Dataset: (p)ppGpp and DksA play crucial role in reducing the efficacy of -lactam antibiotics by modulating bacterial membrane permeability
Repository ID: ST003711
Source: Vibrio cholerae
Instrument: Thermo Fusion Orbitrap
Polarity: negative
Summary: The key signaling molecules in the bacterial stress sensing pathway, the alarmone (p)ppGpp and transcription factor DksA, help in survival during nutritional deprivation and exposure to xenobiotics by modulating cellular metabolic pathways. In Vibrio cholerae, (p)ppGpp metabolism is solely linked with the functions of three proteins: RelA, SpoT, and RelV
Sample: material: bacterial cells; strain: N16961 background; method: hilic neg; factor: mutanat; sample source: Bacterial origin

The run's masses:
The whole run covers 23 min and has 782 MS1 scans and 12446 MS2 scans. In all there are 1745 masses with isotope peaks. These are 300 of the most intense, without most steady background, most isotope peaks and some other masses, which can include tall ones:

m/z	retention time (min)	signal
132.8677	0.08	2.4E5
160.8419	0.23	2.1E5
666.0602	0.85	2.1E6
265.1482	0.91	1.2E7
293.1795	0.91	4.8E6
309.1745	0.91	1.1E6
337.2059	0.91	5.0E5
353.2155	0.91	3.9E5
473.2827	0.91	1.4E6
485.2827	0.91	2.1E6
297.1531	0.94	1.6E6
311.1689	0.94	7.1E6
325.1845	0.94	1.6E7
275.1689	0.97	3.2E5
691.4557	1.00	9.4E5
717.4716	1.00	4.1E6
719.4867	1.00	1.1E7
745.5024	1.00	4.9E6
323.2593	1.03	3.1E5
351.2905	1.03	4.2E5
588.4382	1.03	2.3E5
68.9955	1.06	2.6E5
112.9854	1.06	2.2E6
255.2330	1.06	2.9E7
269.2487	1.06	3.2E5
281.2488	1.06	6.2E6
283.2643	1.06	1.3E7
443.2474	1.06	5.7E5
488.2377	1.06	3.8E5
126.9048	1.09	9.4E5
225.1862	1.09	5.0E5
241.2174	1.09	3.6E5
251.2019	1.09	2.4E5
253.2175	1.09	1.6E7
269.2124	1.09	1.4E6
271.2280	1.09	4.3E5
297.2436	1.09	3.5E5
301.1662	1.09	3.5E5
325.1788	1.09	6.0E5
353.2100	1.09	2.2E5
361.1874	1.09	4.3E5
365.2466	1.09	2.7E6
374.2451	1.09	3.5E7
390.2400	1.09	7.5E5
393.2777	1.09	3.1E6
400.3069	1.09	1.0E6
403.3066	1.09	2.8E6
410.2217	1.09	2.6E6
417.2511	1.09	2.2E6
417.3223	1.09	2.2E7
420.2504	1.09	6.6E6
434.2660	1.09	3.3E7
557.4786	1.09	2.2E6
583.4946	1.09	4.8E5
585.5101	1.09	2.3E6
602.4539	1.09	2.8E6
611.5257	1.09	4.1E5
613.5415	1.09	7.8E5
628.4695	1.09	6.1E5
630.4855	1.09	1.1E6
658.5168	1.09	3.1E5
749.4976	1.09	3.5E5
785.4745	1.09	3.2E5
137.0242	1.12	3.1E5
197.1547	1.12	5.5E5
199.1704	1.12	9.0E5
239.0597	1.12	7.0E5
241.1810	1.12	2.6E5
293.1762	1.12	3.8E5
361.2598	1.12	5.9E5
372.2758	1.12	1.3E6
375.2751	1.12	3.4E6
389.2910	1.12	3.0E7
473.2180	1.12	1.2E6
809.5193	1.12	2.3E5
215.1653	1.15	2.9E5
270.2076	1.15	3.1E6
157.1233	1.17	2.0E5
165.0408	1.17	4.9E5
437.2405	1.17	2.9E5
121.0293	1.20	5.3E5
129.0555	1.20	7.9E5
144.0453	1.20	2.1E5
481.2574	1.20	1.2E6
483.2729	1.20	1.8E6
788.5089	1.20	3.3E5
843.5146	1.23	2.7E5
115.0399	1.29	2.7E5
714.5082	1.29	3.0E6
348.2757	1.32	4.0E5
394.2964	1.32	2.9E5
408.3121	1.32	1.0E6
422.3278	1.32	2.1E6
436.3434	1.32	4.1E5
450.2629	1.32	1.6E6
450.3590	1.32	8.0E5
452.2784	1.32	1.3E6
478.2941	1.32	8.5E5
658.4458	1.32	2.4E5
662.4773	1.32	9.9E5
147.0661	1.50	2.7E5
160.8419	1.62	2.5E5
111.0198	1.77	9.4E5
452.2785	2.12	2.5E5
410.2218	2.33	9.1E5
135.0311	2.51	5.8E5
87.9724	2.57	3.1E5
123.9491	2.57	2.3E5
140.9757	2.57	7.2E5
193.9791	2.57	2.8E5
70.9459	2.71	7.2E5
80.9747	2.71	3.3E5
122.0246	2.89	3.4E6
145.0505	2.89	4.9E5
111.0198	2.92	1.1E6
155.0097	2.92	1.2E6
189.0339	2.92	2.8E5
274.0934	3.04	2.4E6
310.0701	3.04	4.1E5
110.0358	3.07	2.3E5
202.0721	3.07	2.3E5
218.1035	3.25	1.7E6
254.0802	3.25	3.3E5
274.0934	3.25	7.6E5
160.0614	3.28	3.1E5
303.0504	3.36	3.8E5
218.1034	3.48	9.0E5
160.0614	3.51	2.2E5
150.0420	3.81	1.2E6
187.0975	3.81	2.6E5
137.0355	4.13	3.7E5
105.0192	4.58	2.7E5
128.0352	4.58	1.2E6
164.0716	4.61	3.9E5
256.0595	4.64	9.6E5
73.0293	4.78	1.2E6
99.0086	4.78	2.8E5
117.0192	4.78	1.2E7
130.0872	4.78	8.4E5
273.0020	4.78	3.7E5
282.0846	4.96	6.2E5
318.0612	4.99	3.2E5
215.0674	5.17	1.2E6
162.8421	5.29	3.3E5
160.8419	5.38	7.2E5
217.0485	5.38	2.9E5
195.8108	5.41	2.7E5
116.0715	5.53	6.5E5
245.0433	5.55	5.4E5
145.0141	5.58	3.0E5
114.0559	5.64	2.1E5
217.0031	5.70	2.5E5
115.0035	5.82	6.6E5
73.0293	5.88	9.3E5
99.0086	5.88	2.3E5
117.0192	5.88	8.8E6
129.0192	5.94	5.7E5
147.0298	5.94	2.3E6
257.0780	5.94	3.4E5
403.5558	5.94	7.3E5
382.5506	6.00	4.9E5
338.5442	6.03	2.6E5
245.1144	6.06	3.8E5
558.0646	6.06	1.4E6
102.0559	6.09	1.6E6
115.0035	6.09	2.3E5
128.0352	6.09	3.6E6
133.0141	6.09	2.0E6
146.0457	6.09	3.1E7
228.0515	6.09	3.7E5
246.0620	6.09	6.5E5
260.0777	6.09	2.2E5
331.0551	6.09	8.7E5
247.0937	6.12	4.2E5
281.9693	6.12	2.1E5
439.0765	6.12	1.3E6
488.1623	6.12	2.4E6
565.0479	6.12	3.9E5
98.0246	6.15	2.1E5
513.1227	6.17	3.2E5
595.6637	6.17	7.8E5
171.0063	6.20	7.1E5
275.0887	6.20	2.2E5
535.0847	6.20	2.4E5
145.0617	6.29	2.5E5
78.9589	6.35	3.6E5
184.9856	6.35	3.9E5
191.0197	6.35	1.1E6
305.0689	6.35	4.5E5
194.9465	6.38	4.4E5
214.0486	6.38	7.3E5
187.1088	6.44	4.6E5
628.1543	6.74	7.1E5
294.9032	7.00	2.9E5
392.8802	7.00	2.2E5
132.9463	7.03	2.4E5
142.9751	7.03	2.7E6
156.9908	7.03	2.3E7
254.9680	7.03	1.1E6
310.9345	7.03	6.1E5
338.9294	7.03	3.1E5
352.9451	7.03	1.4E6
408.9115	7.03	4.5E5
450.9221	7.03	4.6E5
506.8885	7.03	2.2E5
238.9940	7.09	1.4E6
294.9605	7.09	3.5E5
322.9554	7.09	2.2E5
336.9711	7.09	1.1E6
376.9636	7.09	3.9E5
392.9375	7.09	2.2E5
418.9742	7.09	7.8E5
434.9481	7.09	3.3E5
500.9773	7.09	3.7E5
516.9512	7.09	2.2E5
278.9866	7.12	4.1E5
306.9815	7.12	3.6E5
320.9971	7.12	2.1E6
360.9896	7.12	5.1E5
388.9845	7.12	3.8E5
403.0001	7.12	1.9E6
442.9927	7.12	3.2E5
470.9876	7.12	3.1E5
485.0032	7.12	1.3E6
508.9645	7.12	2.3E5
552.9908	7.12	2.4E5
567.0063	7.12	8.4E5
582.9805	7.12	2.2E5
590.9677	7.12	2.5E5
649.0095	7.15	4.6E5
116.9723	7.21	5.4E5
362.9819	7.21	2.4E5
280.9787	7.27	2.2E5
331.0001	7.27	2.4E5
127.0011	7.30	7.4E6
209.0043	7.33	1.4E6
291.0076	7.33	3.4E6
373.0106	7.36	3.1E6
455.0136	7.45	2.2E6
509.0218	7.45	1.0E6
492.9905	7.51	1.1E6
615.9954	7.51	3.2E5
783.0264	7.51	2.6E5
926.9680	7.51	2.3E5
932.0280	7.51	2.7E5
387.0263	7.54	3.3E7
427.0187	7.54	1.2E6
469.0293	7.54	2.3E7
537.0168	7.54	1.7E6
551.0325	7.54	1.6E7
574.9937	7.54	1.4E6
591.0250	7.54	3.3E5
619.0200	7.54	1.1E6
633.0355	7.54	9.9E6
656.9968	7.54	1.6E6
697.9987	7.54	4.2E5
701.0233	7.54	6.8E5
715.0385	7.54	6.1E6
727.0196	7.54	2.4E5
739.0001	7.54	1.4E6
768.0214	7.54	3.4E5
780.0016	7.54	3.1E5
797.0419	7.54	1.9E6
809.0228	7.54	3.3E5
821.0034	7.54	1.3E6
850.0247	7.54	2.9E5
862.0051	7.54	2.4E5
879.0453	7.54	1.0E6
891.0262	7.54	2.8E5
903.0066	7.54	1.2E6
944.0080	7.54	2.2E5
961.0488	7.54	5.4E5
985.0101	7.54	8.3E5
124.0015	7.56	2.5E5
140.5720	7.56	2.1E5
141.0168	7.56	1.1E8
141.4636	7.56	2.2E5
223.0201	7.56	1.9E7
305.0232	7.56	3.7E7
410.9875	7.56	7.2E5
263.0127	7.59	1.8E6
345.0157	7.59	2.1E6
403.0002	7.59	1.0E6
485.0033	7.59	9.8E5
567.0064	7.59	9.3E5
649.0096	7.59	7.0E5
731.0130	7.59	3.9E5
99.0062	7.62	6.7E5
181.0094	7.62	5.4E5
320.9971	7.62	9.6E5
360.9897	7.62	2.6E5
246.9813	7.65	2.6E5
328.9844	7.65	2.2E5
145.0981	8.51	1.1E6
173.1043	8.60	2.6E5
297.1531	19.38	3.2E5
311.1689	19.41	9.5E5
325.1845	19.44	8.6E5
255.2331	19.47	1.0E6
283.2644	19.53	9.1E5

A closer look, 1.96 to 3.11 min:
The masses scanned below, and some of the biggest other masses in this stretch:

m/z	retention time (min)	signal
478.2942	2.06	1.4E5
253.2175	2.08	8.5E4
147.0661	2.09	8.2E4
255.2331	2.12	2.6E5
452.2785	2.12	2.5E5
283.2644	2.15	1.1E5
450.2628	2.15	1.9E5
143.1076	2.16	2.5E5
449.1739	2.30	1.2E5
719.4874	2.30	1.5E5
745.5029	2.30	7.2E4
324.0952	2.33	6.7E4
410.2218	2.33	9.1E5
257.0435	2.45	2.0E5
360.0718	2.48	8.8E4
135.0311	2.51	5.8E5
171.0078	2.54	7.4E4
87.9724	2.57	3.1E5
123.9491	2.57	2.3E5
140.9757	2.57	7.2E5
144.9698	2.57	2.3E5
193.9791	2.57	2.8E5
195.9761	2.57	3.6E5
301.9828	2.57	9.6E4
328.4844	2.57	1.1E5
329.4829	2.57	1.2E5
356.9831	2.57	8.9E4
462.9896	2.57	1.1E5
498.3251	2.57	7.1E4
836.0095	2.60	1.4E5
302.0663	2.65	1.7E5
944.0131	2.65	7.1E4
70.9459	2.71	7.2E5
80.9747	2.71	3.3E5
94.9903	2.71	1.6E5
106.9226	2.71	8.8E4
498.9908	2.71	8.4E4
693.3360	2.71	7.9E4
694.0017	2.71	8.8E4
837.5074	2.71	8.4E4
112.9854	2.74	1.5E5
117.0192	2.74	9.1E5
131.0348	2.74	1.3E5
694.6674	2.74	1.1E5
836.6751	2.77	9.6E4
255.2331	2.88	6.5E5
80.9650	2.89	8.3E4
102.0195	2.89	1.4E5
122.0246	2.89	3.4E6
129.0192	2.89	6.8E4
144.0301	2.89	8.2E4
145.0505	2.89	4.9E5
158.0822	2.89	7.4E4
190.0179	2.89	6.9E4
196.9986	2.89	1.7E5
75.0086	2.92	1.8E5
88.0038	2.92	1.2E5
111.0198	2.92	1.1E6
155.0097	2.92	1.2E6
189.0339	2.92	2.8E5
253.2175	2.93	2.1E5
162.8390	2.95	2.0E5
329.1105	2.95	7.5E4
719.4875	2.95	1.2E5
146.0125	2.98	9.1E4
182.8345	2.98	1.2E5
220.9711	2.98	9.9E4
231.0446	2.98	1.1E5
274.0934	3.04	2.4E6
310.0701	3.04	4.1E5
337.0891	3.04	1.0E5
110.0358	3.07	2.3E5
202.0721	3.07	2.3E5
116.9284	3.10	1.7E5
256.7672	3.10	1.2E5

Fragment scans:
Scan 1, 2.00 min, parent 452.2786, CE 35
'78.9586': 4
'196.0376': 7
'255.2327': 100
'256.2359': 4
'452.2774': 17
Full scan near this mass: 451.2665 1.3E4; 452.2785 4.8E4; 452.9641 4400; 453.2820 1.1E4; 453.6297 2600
Level 3: LPE 16:0 | C21H44NO7P | [M-H]-. Branching and the place of the chain on the backbone are not determined.
Assigned peaks: 452.2774: precursor; 255.2327: C16H31O2-; 196.0376: C5H11NO5P-

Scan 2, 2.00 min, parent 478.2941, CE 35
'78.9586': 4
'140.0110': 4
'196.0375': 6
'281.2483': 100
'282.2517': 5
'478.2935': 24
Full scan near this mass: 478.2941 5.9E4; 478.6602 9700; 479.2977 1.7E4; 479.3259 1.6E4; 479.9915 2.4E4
lysophosphatidylethanolamine; LPE 18:1; C23H46NO7P; [M-H]-. Double-bond position and branching are not determined.
Assigned peaks: 478.2935: precursor; 281.2483: C18H33O2-; 196.0375: C5H11NO5P-; 140.0110: C2H7NO4P-; 78.9586: O3P-

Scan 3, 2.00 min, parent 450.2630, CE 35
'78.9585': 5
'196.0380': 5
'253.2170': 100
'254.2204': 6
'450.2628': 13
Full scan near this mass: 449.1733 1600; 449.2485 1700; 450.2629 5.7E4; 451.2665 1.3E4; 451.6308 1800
lysophosphatidylethanolamine; LPE 16:1; C21H42NO7P; [M-H]-. Double-bond position and branching are not determined.
Assigned peaks: 450.2628: precursor; 253.2170: C16H29O2-; 196.0380: C5H11NO5P-; 78.9585: O3P-

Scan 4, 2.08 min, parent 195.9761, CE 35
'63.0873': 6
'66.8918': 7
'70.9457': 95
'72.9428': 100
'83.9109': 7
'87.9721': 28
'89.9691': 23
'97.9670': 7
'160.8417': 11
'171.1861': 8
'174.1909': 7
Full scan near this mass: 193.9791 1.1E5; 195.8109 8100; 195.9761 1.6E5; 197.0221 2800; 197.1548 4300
Reads as inorganic or metal-containing ion.

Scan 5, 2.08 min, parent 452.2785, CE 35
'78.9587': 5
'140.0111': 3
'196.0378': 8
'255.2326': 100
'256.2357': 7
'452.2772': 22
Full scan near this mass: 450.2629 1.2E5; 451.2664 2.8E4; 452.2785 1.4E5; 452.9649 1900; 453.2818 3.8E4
Lipid: LPE 16:0 (C21H44NO7P, [M-H]-). Branching and the place of the chain on the backbone are not determined.
Assigned peaks: 452.2772: precursor; 255.2326: C16H31O2-; 196.0378: C5H11NO5P-; 78.9587: O3P-

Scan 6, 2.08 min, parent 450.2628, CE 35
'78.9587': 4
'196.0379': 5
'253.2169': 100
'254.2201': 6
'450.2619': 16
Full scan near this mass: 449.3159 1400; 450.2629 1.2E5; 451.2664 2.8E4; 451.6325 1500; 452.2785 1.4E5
Level 3: LPE 16:1 | C21H42NO7P | [M-H]-.
Assigned peaks: 450.2619: precursor; 253.2169: C16H29O2-; 196.0379: C5H11NO5P-; 78.9587: O3P-

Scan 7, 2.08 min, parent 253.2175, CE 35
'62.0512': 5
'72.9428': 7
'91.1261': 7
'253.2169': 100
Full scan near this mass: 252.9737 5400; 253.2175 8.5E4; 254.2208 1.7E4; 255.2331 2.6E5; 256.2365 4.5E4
Best ion formula, uncertain: C16H29O2-. This scan alone may not settle the call.

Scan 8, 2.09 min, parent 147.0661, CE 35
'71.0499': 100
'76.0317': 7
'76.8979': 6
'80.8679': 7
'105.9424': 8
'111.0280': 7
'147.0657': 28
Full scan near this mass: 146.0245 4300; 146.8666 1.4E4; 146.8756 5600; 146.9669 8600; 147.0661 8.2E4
The ion is C6H11O4-.
Assigned peaks: 147.0657: precursor; 71.0499: C4H7O-

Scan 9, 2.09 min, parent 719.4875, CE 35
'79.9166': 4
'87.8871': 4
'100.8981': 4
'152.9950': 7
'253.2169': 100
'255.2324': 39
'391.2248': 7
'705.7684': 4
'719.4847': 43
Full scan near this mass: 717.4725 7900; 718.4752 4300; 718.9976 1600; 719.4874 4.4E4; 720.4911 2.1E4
Level 3: PG 16:0_16:1 | C38H73O10P | [M-H]-.
Assigned peaks: 719.4847: precursor; 391.2248: C19H36O6P-; 255.2324: C16H31O2-; 253.2169: C16H29O2-; 152.9950: C3H6O5P-

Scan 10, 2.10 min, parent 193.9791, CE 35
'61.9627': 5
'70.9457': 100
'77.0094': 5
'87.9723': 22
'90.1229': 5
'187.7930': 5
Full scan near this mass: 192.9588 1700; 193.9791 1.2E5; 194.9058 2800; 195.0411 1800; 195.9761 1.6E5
Reads as inorganic or metal-containing ion.

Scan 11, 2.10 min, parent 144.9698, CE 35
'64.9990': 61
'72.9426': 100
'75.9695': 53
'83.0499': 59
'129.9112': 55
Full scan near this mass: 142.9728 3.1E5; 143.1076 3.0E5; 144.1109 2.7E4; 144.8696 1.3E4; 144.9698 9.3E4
Reads as inorganic or metal-containing ion.

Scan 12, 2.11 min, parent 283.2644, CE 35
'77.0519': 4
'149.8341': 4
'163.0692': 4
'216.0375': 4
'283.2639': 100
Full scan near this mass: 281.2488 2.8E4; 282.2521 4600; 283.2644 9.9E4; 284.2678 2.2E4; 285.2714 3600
Best ion formula, uncertain: C18H35O2-.

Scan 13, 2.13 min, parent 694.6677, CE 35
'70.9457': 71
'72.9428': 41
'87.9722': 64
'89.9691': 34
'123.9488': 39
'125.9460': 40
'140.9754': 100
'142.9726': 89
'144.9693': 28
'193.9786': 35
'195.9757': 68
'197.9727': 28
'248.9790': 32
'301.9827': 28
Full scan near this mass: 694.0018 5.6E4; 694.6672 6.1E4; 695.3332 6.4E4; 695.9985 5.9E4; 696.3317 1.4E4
Reads as inorganic or metal-containing ion. The spectrum may be mixed.

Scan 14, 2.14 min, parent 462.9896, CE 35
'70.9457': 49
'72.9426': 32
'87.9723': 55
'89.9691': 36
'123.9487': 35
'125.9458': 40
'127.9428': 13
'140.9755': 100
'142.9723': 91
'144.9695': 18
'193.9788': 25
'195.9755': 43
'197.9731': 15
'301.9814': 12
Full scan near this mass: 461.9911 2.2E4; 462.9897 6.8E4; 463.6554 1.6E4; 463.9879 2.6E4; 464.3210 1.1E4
Reads as inorganic or metal-containing ion.

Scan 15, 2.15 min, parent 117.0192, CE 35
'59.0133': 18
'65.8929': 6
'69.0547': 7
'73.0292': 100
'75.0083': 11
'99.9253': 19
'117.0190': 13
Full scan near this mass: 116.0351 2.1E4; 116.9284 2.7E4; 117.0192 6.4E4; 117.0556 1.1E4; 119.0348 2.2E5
Tentatively Succinic acid, O=C(O)CCC(=O)O (C4H6O4, [M-H]-).
Chance of each structure for C4H6O4 [M-H]-: Succinic acid, O=C(O)CCC(=O)O (0.63); not listed (0.37)
Assigned peaks: 117.0190: precursor; 75.0083: C2H3O3-; 73.0292: C3H5O2-; 59.0133: C2H3O2-

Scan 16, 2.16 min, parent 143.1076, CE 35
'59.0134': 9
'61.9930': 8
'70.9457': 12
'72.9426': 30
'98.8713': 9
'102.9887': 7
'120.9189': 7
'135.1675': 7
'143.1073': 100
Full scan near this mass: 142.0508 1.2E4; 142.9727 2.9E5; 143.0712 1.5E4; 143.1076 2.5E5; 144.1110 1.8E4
Best ion formula, uncertain: C8H15O2-. The spectrum may be mixed.

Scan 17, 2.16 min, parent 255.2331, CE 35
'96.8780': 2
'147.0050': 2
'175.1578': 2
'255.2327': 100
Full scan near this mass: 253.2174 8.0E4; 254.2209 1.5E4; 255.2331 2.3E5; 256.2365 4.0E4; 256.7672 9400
Best ion formula, uncertain: C16H31O2-. Possibly formed in the source.

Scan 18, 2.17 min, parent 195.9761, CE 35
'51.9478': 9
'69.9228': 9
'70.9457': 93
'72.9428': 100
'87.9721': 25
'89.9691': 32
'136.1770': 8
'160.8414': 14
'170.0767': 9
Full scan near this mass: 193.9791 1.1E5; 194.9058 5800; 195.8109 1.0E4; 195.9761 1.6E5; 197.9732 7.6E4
Reads as inorganic or metal-containing ion.

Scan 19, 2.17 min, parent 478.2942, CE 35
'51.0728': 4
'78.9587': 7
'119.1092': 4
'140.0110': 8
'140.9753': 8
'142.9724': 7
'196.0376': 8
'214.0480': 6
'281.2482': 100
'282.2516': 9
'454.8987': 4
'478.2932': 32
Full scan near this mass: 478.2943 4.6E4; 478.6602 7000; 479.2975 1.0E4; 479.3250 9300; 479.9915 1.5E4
LPE 18:1, C23H46NO7P, [M-H]-; lysophosphatidylethanolamine by its class-specific fragments. Double-bond position and branching are not determined.
Assigned peaks: 478.2932: precursor; 281.2482: C18H33O2-; 214.0480: C5H13NO6P-; 196.0376: C5H11NO5P-; 140.0110: C2H7NO4P-; 78.9587: O3P-

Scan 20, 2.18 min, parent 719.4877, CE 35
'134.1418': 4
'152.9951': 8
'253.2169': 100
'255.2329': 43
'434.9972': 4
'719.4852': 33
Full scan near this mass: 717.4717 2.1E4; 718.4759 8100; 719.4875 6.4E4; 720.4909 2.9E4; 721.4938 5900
[M-H]- of PG 16:0_16:1, C38H73O10P (rule-based lipid annotation). Double-bond positions are not determined.
Assigned peaks: 719.4852: precursor; 255.2329: C16H31O2-; 253.2169: C16H29O2-; 152.9951: C3H6O5P-

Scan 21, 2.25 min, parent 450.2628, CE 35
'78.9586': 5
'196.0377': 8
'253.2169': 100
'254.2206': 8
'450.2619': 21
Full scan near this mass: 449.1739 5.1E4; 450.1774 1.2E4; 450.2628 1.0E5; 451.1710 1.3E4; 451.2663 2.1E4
[M-H]- of LPE 16:1, C21H42NO7P (rule-based lipid annotation). Double-bond position and branching are not determined.
Assigned peaks: 450.2619: precursor; 253.2169: C16H29O2-; 196.0377: C5H11NO5P-; 78.9586: O3P-

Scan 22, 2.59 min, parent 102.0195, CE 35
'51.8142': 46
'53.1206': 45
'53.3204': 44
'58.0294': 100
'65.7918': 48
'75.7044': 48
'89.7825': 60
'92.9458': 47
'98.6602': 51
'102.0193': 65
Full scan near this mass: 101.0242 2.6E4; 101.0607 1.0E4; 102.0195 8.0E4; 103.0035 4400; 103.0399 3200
The ion is C3H4NO3-. This scan alone may not settle the call. Some main peaks are unassigned, so the spectrum may be mixed.

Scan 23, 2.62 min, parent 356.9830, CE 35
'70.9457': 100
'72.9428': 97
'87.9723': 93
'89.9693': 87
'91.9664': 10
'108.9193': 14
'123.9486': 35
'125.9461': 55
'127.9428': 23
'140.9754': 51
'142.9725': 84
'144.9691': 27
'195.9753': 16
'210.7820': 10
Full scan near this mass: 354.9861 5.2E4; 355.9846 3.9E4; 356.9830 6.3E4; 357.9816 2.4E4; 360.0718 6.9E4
Reads as inorganic or metal-containing ion.

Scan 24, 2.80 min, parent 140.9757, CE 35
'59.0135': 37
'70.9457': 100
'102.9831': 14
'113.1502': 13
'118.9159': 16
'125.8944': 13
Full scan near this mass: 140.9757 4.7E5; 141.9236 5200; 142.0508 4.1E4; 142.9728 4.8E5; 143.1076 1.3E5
Reads as inorganic or metal-containing ion.

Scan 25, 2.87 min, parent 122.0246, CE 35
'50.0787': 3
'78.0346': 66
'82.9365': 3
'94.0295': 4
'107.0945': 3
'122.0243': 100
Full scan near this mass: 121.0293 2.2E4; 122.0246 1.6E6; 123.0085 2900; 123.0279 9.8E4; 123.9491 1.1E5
The ion is C6H4NO2-. Class: Pyridines and derivatives.
Assigned peaks: 122.0243: precursor; 94.0295: C5H4NO-; 78.0346: C5H4N-

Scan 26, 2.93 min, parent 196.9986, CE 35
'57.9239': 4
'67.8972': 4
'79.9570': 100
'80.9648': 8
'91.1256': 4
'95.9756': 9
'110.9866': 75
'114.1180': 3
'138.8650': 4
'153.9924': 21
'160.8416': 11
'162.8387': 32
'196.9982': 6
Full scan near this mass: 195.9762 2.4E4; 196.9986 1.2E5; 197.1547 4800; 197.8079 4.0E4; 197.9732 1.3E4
Reads as inorganic or metal-containing ion.

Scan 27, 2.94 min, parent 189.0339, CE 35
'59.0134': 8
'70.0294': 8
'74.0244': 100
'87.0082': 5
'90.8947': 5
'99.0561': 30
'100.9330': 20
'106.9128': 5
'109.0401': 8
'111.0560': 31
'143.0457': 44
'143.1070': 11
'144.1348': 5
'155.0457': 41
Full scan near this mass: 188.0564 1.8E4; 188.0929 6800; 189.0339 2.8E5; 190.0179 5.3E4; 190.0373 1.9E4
The ion is C6H9N2O3S-. Class: Carboxylic acids and derivatives.
Assigned peaks: 155.0457: C6H7N2O3-; 143.0457: C5H7N2O3-; 111.0560: C5H7N2O-; 109.0401: C5H5N2O-; 99.0561: C4H7N2O-; 87.0082: C3H3O3-; 74.0244: C2H4NO2-; 70.0294: C3H4NO-; 59.0134: C2H3O2-

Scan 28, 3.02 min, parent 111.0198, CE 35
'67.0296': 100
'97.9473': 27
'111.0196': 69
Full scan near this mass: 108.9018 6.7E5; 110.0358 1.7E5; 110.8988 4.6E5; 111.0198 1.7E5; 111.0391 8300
Ion C4H3N2O2-, likely [M-H]- of C4H4N2O2; structure open. This scan alone may not settle the call. The spectrum may be mixed.
Chance of each structure for C4H4N2O2 [M-H]-: Uracil, O=c1cc[nH]c(=O)[nH]1 (0.23); 3H-imidazole-4-carboxylic acid, O=C(O)c1c[nH]cn1 (0.08); 1H-pyrazole-5-carboxylic acid, O=C(O)c1cc[nH]n1 (0.06); not listed (0.63)
Assigned peaks: 111.0196: precursor; 67.0296: C3H3N2-

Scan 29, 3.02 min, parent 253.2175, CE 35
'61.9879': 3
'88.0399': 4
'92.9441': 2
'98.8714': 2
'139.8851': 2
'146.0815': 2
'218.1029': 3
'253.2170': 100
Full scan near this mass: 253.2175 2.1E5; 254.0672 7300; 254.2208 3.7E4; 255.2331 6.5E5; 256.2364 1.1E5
Best ion formula, uncertain: C16H29O2-. Possibly formed in the source.

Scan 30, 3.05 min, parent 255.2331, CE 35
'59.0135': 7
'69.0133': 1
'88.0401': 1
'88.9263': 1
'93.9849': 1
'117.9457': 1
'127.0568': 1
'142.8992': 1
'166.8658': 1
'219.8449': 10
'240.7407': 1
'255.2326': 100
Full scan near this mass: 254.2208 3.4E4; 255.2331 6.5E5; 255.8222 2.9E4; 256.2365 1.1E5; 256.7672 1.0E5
Best ion formula, uncertain: C16H31O2-. Possibly formed in the source.

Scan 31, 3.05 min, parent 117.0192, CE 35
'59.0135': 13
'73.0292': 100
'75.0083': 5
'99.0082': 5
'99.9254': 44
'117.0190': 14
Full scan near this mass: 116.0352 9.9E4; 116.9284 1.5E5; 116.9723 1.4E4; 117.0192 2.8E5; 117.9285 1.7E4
Tentatively Succinic acid, O=C(O)CCC(=O)O (C4H6O4, [M-H]-).
Chance of each structure for C4H6O4 [M-H]-: Succinic acid, O=C(O)CCC(=O)O (0.63); not listed (0.37)
Assigned peaks: 117.0190: precursor; 99.0082: C4H3O3-; 75.0083: C2H3O3-; 73.0292: C3H5O2-; 59.0135: C2H3O2-

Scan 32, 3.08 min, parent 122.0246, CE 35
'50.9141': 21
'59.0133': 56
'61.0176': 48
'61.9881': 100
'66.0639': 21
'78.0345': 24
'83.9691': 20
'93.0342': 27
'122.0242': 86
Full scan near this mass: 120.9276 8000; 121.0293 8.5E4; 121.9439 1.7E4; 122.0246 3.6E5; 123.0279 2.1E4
Best ion formula, uncertain: C6H4NO2-. This scan alone may not settle the call.

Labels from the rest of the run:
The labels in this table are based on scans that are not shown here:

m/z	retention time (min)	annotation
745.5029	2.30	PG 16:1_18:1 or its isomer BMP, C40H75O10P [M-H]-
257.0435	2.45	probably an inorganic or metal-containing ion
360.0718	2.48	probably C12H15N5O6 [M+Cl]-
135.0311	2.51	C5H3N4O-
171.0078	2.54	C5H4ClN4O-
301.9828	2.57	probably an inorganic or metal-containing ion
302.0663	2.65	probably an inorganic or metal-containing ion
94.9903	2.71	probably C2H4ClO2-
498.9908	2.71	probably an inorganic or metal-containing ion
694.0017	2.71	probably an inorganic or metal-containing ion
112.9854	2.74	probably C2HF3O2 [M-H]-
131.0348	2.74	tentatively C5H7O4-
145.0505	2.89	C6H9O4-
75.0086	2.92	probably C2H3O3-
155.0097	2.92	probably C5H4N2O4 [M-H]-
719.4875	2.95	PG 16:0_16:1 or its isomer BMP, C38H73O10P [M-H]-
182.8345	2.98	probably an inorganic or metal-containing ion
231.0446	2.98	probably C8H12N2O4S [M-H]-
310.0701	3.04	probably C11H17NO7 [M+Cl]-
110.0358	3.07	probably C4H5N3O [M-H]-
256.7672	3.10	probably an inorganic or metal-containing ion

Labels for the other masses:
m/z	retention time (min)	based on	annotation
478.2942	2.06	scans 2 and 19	LPE 18:1, C23H46NO7P [M-H]-
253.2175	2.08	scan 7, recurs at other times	tentatively C16H29O2- (perhaps background, or a peak's tail)
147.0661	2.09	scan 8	C6H11O4-
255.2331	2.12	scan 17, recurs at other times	tentatively C16H31O2- (perhaps background, or a peak's tail)
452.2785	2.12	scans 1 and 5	LPE 16:0, C21H44NO7P [M-H]-
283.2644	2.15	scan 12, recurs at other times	tentatively C18H35O2- (perhaps background, or a peak's tail)
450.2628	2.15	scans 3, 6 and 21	LPE 16:1, C21H42NO7P [M-H]-
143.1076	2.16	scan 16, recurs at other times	tentatively C8H15O2- (the spectrum may be mixed) (perhaps background, or a peak's tail)
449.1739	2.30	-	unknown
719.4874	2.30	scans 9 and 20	PG 16:0_16:1 or its isomer BMP, C38H73O10P [M-H]-
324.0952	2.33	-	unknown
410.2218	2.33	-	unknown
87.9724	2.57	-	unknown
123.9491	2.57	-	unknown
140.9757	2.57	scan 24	probably an inorganic or metal-containing ion
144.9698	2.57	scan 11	probably an inorganic or metal-containing ion
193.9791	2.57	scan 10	probably an inorganic or metal-containing ion
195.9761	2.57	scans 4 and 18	probably an inorganic or metal-containing ion
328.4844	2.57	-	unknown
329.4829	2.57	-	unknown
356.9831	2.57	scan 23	probably an inorganic or metal-containing ion
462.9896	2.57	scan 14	probably an inorganic or metal-containing ion
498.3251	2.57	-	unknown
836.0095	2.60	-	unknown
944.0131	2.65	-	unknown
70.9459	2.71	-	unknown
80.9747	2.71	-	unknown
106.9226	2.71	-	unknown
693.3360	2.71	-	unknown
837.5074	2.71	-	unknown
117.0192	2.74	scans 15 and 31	tentatively Succinic acid, C4H6O4 [M-H]-
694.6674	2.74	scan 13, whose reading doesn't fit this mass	unknown
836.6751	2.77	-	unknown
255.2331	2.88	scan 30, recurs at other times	tentatively C16H31O2- (perhaps background, or a peak's tail)
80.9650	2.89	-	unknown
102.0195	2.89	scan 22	probably C3H4NO3- (the spectrum may be mixed)
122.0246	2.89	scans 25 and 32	C6H4NO2-
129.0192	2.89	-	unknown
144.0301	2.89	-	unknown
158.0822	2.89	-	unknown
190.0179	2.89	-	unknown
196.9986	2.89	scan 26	probably an inorganic or metal-containing ion
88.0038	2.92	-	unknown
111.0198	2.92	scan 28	probably C4H4N2O2 [M-H]- (the spectrum may be mixed)
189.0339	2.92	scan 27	C6H9N2O3S-
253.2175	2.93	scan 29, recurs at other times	tentatively C16H29O2- (perhaps background, or a peak's tail)
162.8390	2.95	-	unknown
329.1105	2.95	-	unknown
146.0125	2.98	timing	probably [M+Cl]- of the molecule that gives 110.0358 (C4H5N3O)
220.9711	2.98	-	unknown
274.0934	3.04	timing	probably [M-H]- of the molecule that gives 310.0701 (C11H17NO7)
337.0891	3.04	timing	probably [M+NO3]- of the molecule that gives 310.0701 (C11H17NO7)
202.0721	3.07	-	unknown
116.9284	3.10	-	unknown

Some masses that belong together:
- At 3.04 min, 3 masses probably come from one molecule, C11H17NO7: 310.0701 [M+Cl]-, 274.0934 [M-H]- and 337.0891 [M+NO3]-.
- At 3.07 min, 2 masses probably come from one molecule, C4H5N3O: 110.0358 [M-H]- and 146.0125 [M+Cl]-.